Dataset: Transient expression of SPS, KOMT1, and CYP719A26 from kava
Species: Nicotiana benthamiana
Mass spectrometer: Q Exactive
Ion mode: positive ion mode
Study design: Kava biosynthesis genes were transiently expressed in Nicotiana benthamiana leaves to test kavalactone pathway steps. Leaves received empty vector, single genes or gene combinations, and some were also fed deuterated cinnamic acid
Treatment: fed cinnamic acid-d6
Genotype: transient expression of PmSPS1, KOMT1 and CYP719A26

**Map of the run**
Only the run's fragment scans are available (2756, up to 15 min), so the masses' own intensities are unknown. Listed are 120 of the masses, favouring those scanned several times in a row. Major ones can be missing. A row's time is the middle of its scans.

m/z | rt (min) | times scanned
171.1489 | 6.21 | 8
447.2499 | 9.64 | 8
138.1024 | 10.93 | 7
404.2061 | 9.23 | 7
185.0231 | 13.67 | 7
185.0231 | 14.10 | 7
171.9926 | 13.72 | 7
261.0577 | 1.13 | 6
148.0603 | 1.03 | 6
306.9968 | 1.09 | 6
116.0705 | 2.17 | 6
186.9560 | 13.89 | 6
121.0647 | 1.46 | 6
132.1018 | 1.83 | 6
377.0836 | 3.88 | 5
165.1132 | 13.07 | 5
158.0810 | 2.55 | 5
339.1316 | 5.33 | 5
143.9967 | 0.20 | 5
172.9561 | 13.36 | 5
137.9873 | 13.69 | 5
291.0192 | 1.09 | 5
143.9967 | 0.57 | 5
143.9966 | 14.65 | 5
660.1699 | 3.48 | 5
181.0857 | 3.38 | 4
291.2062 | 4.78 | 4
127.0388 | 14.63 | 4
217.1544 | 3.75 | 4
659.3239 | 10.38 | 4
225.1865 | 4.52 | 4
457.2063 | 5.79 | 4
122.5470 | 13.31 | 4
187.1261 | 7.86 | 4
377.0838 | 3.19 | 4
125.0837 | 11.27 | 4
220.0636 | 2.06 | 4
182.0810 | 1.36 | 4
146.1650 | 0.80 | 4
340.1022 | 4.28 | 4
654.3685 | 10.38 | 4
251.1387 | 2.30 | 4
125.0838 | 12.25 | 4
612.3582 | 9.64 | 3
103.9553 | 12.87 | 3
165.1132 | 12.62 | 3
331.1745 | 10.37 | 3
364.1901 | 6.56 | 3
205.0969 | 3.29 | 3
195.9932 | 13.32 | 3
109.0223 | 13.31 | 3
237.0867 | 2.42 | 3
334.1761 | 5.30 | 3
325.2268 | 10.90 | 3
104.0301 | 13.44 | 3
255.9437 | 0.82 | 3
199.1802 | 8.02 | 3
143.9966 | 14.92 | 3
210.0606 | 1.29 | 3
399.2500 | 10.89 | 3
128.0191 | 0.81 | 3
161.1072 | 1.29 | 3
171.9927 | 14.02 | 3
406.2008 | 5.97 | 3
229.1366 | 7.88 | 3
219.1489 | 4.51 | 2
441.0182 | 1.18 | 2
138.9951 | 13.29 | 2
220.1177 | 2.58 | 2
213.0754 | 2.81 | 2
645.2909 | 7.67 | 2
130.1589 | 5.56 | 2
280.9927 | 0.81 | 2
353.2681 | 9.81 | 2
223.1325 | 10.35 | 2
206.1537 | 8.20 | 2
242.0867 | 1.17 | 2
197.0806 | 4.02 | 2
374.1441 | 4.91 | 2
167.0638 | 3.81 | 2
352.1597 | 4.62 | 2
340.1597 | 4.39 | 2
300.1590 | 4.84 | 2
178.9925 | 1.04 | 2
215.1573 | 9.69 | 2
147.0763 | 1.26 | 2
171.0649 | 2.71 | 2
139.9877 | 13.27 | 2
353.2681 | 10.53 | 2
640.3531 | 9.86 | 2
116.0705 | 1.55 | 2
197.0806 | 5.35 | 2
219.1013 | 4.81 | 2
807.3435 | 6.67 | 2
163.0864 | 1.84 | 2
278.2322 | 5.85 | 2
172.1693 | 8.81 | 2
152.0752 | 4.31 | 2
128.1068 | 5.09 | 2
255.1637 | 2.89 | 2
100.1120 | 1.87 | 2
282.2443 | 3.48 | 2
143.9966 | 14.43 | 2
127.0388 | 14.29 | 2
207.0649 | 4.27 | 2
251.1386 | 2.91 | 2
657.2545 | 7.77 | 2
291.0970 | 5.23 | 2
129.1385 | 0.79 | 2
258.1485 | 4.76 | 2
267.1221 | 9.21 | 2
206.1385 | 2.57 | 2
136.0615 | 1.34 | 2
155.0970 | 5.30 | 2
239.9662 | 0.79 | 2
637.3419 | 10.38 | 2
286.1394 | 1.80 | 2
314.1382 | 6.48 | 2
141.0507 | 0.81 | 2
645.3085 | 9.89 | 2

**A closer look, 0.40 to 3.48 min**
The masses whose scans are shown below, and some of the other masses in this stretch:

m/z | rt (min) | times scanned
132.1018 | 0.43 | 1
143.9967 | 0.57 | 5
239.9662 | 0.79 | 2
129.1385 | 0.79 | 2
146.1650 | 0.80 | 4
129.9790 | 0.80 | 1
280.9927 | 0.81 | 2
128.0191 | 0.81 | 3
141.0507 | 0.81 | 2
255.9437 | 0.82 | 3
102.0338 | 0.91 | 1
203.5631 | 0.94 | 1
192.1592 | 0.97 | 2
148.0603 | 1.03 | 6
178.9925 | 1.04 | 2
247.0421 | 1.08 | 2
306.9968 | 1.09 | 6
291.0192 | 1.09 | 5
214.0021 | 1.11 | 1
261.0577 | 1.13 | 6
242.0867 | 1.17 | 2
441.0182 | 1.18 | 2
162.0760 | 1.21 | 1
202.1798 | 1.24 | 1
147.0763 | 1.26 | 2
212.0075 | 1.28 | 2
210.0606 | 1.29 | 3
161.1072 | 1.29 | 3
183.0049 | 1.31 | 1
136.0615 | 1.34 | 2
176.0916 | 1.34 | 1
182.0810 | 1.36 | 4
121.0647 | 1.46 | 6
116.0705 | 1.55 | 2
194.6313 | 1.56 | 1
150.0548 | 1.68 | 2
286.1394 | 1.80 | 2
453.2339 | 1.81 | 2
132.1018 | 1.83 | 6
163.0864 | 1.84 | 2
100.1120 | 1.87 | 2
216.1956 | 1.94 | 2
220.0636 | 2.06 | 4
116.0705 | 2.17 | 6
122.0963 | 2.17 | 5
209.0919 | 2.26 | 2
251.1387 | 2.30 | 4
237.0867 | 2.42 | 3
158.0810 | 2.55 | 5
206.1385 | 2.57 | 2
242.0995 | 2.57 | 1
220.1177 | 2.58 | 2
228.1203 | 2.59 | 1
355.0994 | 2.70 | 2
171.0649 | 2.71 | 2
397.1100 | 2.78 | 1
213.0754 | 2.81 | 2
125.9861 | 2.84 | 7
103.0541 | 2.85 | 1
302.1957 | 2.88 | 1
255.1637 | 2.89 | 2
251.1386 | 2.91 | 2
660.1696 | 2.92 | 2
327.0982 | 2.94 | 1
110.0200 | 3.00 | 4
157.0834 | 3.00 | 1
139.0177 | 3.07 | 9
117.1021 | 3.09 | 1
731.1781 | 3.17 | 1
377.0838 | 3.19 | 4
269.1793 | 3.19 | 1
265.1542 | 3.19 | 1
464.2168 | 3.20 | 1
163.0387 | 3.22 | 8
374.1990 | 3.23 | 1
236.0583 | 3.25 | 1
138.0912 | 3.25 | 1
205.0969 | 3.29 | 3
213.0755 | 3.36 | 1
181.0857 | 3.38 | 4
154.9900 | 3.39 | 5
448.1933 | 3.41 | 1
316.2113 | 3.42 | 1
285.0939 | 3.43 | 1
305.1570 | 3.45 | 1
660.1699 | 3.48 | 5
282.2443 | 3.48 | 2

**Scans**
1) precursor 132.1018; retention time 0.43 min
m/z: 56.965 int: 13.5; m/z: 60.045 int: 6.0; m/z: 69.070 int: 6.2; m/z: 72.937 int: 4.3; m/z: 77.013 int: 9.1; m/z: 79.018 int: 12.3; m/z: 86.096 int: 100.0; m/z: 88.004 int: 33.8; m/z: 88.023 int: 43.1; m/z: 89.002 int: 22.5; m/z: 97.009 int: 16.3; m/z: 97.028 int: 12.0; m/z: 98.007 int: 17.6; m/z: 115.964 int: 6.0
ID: Likely formula C6H13NO2 ([M+H]+, ion C6H14NO2+). Much of the strong signal is not assigned to this ion.

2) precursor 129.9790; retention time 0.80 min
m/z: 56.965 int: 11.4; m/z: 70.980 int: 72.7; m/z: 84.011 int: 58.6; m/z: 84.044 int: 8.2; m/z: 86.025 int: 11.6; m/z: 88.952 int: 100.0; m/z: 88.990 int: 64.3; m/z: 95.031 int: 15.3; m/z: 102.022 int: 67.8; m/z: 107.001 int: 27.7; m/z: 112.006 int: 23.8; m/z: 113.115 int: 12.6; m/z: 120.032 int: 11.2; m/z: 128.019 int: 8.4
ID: Not annotated.

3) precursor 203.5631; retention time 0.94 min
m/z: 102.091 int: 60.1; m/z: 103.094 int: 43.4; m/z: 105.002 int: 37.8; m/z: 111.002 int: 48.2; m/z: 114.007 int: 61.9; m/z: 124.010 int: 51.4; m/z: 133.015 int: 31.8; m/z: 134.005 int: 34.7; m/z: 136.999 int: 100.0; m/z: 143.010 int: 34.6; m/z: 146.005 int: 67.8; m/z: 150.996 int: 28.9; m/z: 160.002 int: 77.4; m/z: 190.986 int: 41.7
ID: Unknown.

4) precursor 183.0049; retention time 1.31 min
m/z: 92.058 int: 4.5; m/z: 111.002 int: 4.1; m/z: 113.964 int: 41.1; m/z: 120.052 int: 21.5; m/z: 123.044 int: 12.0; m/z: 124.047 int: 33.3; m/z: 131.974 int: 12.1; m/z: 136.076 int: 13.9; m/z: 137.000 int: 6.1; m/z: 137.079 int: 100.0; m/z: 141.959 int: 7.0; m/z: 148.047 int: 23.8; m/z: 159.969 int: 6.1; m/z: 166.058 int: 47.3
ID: Unknown.

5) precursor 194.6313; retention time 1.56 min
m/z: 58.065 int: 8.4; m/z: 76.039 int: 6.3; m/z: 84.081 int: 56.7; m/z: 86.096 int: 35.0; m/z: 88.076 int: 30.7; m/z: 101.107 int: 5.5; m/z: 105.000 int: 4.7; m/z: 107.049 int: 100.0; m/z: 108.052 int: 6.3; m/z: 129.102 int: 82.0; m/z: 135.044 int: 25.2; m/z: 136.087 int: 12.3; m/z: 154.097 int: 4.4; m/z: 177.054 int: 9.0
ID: Unassigned.

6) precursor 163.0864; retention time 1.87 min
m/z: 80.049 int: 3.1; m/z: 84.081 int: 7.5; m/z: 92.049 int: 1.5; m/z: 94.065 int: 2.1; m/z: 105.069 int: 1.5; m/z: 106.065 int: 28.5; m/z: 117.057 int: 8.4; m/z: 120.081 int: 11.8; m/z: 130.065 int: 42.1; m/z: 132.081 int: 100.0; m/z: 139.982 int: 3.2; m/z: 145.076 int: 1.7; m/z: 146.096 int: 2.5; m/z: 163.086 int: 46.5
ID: Composition C9H11N2O+; not identified further.

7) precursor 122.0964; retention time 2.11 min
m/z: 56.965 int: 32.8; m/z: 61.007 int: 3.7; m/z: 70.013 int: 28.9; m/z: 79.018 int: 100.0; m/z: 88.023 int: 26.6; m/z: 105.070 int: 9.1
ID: Ion formula probably C8H12N+. This spectrum alone may not be enough to confirm it. Much of the strong signal is not assigned to this ion.

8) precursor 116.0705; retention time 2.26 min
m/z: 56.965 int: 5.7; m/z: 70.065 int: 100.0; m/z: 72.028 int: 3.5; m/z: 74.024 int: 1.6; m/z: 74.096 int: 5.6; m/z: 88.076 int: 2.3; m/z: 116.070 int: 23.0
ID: Tentatively Proline, O=C(O)C1CCCN1 (C5H9NO2, [M+H]+). Class: Carboxylic acids and derivatives.
Candidates for C5H9NO2 [M+H]+, with the chance of each:
- Proline, O=C(O)C1CCCN1: 0.60
- not listed: 0.40
Peak assignments:
- 116.070: precursor
- 70.065: C4H8N+

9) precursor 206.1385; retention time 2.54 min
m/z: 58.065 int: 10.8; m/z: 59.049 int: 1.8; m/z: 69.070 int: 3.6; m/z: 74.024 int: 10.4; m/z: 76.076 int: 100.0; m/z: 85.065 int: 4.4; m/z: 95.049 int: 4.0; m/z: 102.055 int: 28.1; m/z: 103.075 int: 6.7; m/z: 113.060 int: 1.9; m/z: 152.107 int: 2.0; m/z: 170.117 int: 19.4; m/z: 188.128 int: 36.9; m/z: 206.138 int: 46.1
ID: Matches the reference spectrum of Dexpanthenol. Formula C9H19NO4, ion [M+H]+, structure CC(C)(CO)C(O)C(=O)NCCCO.
Peak assignments:
- 206.138: precursor
- 188.128: C9H18NO3+
- 170.117: C9H16NO2+
- 152.107: C9H14NO+
- 113.060: C6H9O2+
- 103.075: C5H11O2+
- 102.055: C4H8NO2+
- 95.049: C6H7O+
- 85.065: C5H9O+
- 76.076: C3H10NO+
- 74.024: C2H4NO2+
- 69.070: C5H9+
- 59.049: C3H7O+
- 58.065: C3H8N+

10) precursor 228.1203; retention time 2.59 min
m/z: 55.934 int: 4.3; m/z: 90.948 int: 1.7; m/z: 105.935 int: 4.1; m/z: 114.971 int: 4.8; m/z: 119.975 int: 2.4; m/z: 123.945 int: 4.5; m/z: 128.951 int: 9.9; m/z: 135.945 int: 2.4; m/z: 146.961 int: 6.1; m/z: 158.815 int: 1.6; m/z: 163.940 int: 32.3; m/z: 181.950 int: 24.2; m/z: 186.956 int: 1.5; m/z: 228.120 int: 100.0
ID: Appears at about the same time as scan 9, and together they fit one molecule, C9H19NO4, as [M+H]+ there and [M+Na]+ here. The ion is then C9H19NNaO4+.

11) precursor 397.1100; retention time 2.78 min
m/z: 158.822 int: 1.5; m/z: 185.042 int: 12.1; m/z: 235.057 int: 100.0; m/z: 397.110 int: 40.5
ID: Likely formula C16H22O10 ([M+Na]+, ion C16H22NaO10+).
Candidates for C16H22O10 [M+Na]+, with the chance of each:
- Geniposidic acid, O=C(O)C1=COC(OC2OC(CO)C(O)C(O)C2O)C2C(CO)=CCC12: 0.34
- CCCC(=O)Oc1cc(O)c(OC2OC(CO)C(O)C(O)C2O)c(O)c1: 0.04
- not listed: 0.62
Peak assignments:
- 397.110: precursor
- 235.057: C10H12NaO5+
- 185.042: C6H10NaO5+

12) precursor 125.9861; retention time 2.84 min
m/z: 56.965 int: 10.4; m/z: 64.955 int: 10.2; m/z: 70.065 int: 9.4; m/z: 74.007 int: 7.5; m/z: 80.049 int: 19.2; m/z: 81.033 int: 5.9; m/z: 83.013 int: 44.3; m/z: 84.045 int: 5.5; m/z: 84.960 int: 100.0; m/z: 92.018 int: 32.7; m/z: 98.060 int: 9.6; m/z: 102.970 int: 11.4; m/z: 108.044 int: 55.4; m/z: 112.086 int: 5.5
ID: Unknown.

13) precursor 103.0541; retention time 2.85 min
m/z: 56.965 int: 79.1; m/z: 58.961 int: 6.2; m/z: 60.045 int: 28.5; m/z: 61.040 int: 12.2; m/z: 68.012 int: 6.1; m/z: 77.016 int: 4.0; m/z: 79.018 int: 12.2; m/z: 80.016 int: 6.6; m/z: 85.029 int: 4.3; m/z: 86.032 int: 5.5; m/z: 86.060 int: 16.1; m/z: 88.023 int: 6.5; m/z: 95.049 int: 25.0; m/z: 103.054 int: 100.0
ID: Ion formula probably C8H7+. This spectrum alone may not be enough to confirm it. Much of the strong signal is not assigned to this ion.

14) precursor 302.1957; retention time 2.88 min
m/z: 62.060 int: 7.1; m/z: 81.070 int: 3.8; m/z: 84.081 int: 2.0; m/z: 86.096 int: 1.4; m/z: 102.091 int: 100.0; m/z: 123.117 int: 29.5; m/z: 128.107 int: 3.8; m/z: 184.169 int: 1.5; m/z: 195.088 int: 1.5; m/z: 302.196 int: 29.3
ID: Tentatively CC1(C)CC(OC(=O)CCC(=O)O)CC(C)(C)N1CCO (C15H27NO5, [M+H]+).
Candidates for C15H27NO5 [M+H]+, with the chance of each:
- CC1(C)CC(OC(=O)CCC(=O)O)CC(C)(C)N1CCO: 0.65
- CC1(C)CC(O)CC(C)(C)N1CCOC(=O)CCC(=O)O: 0.05
- CCON1C(C)(C)CC(OC(=O)CCC(=O)O)CC1(C)C: 0.04
- CC(O)N1C(C)(C)CC(OC(=O)CCC(=O)O)CC1(C)C: 0.03
- not listed: 0.23
Peak assignments:
- 302.196: precursor
- 123.117: C9H15+
- 102.091: C5H12NO+
- 62.060: C2H8NO+

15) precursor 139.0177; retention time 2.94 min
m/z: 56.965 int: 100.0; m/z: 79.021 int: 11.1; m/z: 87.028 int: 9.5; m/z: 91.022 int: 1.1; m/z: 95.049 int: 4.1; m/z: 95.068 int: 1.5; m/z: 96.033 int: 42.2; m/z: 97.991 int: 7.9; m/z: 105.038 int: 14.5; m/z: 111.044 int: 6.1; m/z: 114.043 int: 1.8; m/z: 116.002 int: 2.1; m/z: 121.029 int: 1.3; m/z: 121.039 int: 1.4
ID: Likely metal adduct ion.

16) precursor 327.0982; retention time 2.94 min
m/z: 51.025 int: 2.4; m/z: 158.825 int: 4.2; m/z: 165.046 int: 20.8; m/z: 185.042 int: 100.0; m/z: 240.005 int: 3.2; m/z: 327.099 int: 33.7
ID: Tentatively 1-[(2-naphthalen-2-yl-1,3-dithian-2-yl)methyl]imidazole, c1ccc2cc(C3(Cn4ccnc4)SCCCS3)ccc2c1 (C18H18N2S2, [M+H]+).
Candidates for C18H18N2S2 [M+H]+, with the chance of each:
- 1-[(2-naphthalen-2-yl-1,3-dithian-2-yl)methyl]imidazole, c1ccc2cc(C3(Cn4ccnc4)SCCCS3)ccc2c1: 0.55
- not listed: 0.45
Peak assignments:
- 327.099: precursor
- 185.042: C12H9S+

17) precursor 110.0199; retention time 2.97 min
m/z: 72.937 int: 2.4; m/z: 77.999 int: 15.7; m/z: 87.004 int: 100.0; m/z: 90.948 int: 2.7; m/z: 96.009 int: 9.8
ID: Likely inorganic or metal-containing ion. A better scan would help confirm this.

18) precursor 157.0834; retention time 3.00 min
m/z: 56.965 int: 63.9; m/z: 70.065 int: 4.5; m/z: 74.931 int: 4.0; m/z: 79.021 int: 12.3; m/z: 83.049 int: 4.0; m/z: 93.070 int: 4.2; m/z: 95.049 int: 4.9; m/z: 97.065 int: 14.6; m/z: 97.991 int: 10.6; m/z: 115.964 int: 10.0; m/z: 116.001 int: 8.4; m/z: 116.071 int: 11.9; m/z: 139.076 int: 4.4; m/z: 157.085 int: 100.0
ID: Composition C6H14NaO3+; not identified further. This ion alone may not settle the call.

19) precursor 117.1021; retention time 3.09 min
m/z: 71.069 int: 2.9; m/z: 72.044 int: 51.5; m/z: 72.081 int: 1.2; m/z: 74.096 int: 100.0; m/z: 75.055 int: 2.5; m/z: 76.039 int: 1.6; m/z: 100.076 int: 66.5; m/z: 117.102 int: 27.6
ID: [M+H]+ of C5H12N2O, probably 1,1-diethylurea, CCN(CC)C(N)=O. Class: Organic carbonic acids and derivatives.
Candidates for C5H12N2O [M+H]+, with the chance of each:
- 1,1-diethylurea, CCN(CC)C(N)=O: 0.75
- not listed: 0.25
Peak assignments:
- 117.102: precursor
- 100.076: C5H10NO+
- 74.096: C4H12N+
- 72.044: C3H6NO+

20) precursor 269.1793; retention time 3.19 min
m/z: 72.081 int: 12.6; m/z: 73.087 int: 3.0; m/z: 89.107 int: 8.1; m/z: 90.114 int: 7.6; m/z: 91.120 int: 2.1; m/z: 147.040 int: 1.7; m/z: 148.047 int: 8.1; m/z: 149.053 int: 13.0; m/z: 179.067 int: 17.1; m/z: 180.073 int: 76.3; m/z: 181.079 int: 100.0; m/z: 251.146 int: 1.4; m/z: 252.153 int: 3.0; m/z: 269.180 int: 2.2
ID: Low-mass fragments fit 89.107 C4H13N2+, 72.081 C4H10N+.

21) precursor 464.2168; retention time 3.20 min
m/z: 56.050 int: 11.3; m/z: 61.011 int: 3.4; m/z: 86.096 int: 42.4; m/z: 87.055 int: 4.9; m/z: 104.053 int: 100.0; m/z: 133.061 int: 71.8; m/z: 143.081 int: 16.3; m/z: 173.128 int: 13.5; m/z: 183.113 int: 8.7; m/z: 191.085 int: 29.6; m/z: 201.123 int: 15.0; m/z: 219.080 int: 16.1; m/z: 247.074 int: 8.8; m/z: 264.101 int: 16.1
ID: Likely formula C18H33N5O7S ([M+H]+, ion C18H34N5O7S+). Class: Polypeptides.
Candidates for C18H33N5O7S [M+H]+, with the chance of each:
- CCC(C)C(N)C(=O)NC(CO)C(=O)NC(CCSC)C(=O)NC(CC(N)=O)C(=O)O (in silico): 0.13
- not listed: 0.87
Peak assignments:
- 264.101: C9H18N3O4S+
- 201.123: C9H17N2O3+
- 183.113: C9H15N2O2+
- 173.128: C8H17N2O2+
- 143.081: C6H11N2O2+
- 133.061: C4H9N2O3+
- 104.053: C4H10NS+
- 87.055: C3H7N2O+
- 86.096: C5H12N+
- 56.050: C3H6N+

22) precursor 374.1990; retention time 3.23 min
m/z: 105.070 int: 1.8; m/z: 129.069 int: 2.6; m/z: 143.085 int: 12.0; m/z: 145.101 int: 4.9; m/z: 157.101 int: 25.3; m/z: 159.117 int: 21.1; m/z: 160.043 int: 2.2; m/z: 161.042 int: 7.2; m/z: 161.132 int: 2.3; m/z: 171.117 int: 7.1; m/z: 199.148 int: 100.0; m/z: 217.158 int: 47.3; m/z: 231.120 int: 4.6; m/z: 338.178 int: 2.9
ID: Composition C18H32NO5S+; not identified further. Class: Carboxylic acids and derivatives.
Peak assignments:
- 231.120: C15H19S+
- 217.158: C15H21O+
- 199.148: C15H19+
- 171.117: C13H15+
- 161.042: C10H9S+
- 159.117: C12H15+
- 157.101: C12H13+
- 145.101: C11H13+
- 143.085: C11H11+

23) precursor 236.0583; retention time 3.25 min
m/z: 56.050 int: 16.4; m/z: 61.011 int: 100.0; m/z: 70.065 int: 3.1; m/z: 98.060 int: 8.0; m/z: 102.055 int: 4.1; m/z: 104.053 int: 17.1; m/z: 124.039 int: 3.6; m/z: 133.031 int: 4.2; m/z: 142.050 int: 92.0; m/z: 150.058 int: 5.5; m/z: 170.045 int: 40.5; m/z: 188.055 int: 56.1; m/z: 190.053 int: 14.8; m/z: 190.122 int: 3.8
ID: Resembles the [M+H]+ spectrum of Methionine (CSCCC(N)C(=O)O, m/z 150.0583); the precursor differs by +C3H2O3. 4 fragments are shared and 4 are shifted. That gives C8H13NO5S ([M+H]+). The scaffold is a hypothesis.
Peak assignments:
- 190.053: C7H12NO3S+
- 188.055: C7H10NO5+
- 170.045: C7H8NO4+
- 142.050: C6H8NO3+
- 133.031: C5H9O2S+
- 104.053: C4H10NS+
- 102.055: C4H8NO2+
- 61.011: C2H5S+
- 56.050: C3H6N+

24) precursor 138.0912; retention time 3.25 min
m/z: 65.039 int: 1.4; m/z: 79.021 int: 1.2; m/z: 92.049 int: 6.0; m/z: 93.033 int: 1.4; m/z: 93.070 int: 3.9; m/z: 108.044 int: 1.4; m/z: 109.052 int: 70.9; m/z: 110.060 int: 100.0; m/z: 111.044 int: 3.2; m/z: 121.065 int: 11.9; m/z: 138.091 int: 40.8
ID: Best formula C8H11NO as [M+H]+; not identified further.
Peak assignments:
- 138.091: precursor
- 121.065: C8H9O+
- 110.060: C6H8NO+
- 109.052: C6H7NO+•
- 92.049: C6H6N+

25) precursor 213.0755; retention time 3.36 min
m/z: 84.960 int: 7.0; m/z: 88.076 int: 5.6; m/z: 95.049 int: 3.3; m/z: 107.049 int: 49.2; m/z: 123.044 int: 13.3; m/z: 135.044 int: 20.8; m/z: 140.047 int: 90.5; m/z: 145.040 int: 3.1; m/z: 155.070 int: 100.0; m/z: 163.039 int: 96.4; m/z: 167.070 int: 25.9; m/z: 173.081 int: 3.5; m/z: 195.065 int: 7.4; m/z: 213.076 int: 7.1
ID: [M+H]+ of C10H12O5; a weak lead is Danielone, COc1cc(C(=O)CO)cc(OC)c1O or something close to it. Class: Organooxygen compounds.
Candidates for C10H12O5 [M+H]+, with the chance of each:
- Danielone, COc1cc(C(=O)CO)cc(OC)c1O: 0.44
- not listed: 0.56
Peak assignments:
- 213.076: precursor
- 195.065: C10H11O4+
- 167.070: C9H11O3+
- 163.039: C9H7O3+
- 155.070: C8H11O3+
- 140.047: C7H8O3+•
- 135.044: C8H7O2+
- 123.044: C7H7O2+
- 107.049: C7H7O+

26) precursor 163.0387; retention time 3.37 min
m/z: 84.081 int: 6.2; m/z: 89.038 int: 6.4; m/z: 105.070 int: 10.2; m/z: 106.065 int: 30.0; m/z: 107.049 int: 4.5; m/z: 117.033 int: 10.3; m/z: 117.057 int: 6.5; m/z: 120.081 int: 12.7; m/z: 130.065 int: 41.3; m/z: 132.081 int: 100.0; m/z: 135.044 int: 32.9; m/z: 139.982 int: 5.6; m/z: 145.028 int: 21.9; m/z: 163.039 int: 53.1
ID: Precursor loses H2O to 145.028, CO to 135.044, CH2O2 to 117.033. Low-mass fragments fit 89.038 C7H5+, 84.081 C5H10N+.

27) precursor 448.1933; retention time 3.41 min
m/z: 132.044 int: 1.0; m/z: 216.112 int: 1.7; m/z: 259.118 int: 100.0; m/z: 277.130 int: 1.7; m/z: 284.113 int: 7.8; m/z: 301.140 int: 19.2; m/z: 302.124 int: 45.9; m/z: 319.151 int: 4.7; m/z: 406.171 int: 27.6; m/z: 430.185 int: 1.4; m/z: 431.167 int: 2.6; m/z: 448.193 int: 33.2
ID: Tentatively NC1=NC2NCC(CNc3ccc(C(=O)NC(CCC(=O)O)C(=O)O)cc3)NC2C(=O)N1 (C19H25N7O6, [M+H]+).
Candidates for C19H25N7O6 [M+H]+, with the chance of each:
- NC1=NC2NCC(CNc3ccc(C(=O)NC(CCC(=O)O)C(=O)O)cc3)NC2C(=O)N1: 0.60
- not listed: 0.40
Peak assignments:
- 448.193: precursor
- 406.171: C18H24N5O6+
- 319.151: C14H19N6O3+
- 302.124: C14H16N5O3+
- 301.140: C14H17N6O2+
- 259.118: C13H15N4O2+

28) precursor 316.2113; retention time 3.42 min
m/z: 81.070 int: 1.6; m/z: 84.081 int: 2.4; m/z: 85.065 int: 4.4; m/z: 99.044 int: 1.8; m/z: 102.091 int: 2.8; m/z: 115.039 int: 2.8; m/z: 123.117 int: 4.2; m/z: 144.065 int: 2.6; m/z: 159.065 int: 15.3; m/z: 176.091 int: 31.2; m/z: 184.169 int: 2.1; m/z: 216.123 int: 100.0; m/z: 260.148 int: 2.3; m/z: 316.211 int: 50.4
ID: Tentatively COC(=O)CCC(=O)OCCN1C(C)(C)CC(O)CC1(C)C (C16H29NO5, [M+H]+).
Candidates for C16H29NO5 [M+H]+, with the chance of each:
- COC(=O)CCC(=O)OCCN1C(C)(C)CC(O)CC1(C)C: 0.66
- C=C(CC(=O)OC)OOCCN1C(C)(C)CC(O)CC1(C)C: 0.06
- COC(=O)CCC(=O)OCCN1C(C)(C)CCC(O)C1(C)C: 0.03
- not listed: 0.25
Peak assignments:
- 316.211: precursor
- 216.123: C10H18NO4+
- 176.091: C7H14NO4+
- 159.065: C7H11O4+
- 123.117: C9H15+
- 85.065: C5H9O+

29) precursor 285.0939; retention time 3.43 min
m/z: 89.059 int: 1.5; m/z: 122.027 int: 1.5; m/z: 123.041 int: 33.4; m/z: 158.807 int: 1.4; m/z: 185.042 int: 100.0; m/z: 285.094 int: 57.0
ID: Ion formula probably C11H18NaO7+.
Peak assignments:
- 285.094: precursor
- 185.042: C6H10NaO5+
- 123.041: C5H8NaO2+

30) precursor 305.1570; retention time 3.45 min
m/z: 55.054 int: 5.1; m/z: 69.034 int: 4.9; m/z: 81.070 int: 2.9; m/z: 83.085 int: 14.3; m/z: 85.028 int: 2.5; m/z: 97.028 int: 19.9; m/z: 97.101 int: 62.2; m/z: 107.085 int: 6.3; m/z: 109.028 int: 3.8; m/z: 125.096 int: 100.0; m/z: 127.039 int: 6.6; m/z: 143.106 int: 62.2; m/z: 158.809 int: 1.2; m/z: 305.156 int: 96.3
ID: Likely formula C12H26O7 ([M+Na]+, ion C12H26NaO7+). This ion alone may not settle the call.
Peak assignments:
- 305.156: precursor
- 143.106: C8H15O2+
- 127.039: C6H7O3+
- 125.096: C8H13O+
- 107.085: C8H11+
- 97.101: C7H13+
- 97.028: C5H5O2+
- 83.085: C6H11+
- 69.034: C4H5O+
- 55.054: C4H7+

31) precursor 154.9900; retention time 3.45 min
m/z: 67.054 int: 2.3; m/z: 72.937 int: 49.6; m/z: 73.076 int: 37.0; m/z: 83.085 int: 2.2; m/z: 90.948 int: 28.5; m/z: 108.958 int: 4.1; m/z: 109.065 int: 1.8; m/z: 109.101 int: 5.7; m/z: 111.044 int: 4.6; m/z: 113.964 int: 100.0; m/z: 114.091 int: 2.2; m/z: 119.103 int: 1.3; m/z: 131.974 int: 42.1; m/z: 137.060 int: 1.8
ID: Likely inorganic or metal-containing ion.

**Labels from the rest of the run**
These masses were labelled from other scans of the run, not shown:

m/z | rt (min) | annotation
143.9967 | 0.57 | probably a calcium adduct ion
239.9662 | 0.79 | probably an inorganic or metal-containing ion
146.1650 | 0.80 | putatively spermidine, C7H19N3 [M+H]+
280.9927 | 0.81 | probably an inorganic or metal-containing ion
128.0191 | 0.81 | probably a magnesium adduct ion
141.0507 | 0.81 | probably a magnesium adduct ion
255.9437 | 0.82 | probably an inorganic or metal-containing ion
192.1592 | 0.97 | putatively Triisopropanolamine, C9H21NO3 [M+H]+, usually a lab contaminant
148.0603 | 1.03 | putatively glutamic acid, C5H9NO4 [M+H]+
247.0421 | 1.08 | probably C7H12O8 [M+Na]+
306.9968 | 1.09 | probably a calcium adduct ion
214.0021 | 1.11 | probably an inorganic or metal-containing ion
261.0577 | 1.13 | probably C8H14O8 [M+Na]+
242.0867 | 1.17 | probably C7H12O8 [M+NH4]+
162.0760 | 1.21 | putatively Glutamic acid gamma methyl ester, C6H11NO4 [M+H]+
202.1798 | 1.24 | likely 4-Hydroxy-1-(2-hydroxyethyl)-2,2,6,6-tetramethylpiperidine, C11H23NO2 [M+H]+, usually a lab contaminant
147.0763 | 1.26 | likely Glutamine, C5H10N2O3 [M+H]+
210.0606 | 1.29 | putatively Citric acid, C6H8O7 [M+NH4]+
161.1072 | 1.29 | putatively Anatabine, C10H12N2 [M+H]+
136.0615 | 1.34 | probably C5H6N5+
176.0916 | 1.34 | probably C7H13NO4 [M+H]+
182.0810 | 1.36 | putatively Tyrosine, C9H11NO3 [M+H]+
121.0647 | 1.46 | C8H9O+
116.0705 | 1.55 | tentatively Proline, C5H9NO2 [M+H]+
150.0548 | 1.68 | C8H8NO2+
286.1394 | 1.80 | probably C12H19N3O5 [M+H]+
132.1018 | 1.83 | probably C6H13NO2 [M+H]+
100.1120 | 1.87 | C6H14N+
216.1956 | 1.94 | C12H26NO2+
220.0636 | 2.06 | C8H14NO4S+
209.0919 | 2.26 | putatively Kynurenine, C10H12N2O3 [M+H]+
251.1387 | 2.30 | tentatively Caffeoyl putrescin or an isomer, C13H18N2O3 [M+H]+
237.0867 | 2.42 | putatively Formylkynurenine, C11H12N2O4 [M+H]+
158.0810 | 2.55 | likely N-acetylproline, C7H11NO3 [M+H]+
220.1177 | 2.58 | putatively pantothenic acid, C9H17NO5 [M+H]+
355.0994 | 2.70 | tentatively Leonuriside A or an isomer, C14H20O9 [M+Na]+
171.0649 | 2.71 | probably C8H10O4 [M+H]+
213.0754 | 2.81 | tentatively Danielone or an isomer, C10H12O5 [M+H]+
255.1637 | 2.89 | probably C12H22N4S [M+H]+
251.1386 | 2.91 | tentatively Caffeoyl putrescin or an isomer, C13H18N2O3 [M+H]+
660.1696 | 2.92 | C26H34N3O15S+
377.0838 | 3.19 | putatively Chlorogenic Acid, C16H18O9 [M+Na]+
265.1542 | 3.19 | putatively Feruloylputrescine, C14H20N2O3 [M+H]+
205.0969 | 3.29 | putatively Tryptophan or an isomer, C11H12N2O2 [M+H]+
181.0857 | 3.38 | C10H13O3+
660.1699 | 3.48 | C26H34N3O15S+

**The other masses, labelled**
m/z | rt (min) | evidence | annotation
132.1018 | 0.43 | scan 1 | probably C6H13NO2 [M+H]+ (the spectrum may be mixed)
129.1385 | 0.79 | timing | probably [M+H-NH3]+ of the molecule that gives 146.1650 (putatively spermidine)
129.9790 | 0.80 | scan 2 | unknown
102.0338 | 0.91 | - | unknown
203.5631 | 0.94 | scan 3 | unknown
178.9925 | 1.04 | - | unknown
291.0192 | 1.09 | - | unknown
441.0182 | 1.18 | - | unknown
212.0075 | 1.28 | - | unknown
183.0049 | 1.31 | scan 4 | unknown
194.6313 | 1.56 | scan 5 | unknown
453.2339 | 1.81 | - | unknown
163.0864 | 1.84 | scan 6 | probably C9H11N2O+
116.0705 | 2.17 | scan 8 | tentatively Proline, C5H9NO2 [M+H]+
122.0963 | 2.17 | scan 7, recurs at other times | tentatively C8H12N+ (the spectrum may be mixed) (perhaps background, or a peak's tail)
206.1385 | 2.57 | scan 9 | putatively Dexpanthenol, C9H19NO4 [M+H]+
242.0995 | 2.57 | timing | probably [M+Na]+ of the molecule that gives 220.1177 (putatively pantothenic acid)
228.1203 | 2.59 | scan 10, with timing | probably [M+Na]+ of the molecule that gives 206.1385 (putatively Dexpanthenol)
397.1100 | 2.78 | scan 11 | probably C16H22O10 [M+Na]+
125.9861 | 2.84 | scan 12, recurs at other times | unknown (perhaps background, or a peak's tail)
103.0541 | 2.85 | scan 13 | tentatively C8H7+ (the spectrum may be mixed)
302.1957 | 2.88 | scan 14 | tentatively CC1(C)CC(OC(=O)CCC(=O)O)CC(C)(C)N1CCO, C15H27NO5 [M+H]+, usually a lab contaminant
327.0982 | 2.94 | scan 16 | tentatively 1-[(2-naphthalen-2-yl-1,3-dithian-2-yl)methyl]imidazole, C18H18N2S2 [M+H]+
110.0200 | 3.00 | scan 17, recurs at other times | probably an inorganic or metal-containing ion (perhaps background, or a peak's tail)
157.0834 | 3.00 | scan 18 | probably C6H14NaO3+
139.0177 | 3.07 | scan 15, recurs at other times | probably a metal adduct ion (perhaps background, or a peak's tail)
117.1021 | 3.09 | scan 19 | likely 1,1-diethylurea, C5H12N2O [M+H]+, usually a lab contaminant
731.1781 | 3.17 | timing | probably [2M+Na]+ of the molecule that gives 377.0838 (putatively Chlorogenic Acid)
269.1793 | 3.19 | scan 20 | unknown
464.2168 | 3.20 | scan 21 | probably C18H33N5O7S [M+H]+
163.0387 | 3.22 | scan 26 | unknown
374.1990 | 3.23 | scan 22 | C18H32NO5S+
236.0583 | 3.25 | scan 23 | probably C8H13NO5S [M+H]+
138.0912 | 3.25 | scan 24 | probably C8H11NO [M+H]+
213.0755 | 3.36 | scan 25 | tentatively Danielone or an isomer, C10H12O5 [M+H]+
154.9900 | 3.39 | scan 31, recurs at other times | probably an inorganic or metal-containing ion (perhaps background, or a peak's tail)
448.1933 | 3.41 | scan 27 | tentatively NC1=NC2NCC(CNc3ccc(C(=O)NC(CCC(=O)O)C(=O)O)cc3)NC2C(=O)N1, C19H25N7O6 [M+H]+
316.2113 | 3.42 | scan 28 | tentatively COC(=O)CCC(=O)OCCN1C(C)(C)CC(O)CC1(C)C, C16H29NO5 [M+H]+, usually a lab contaminant
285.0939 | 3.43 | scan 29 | tentatively C11H18NaO7+
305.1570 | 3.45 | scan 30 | probably C12H26O7 [M+Na]+
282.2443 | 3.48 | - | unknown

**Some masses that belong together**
- At 0.80 min, 2 masses probably come from one molecule, putatively spermidine (C7H19N3): 146.1650 [M+H]+ and 129.1385 [M+H-NH3]+.
- At 2.57 min, 2 masses probably come from one molecule, putatively Dexpanthenol (C9H19NO4): 206.1385 [M+H]+ and 228.1203 [M+Na]+.
- At 2.58 min, 2 masses probably come from one molecule, putatively pantothenic acid (C9H17NO5): 220.1177 [M+H]+ and 242.0995 [M+Na]+.
- At 3.19 min, 2 masses probably come from one molecule, putatively Chlorogenic Acid (C16H18O9): 377.0838 [M+Na]+ and 731.1781 [2M+Na]+.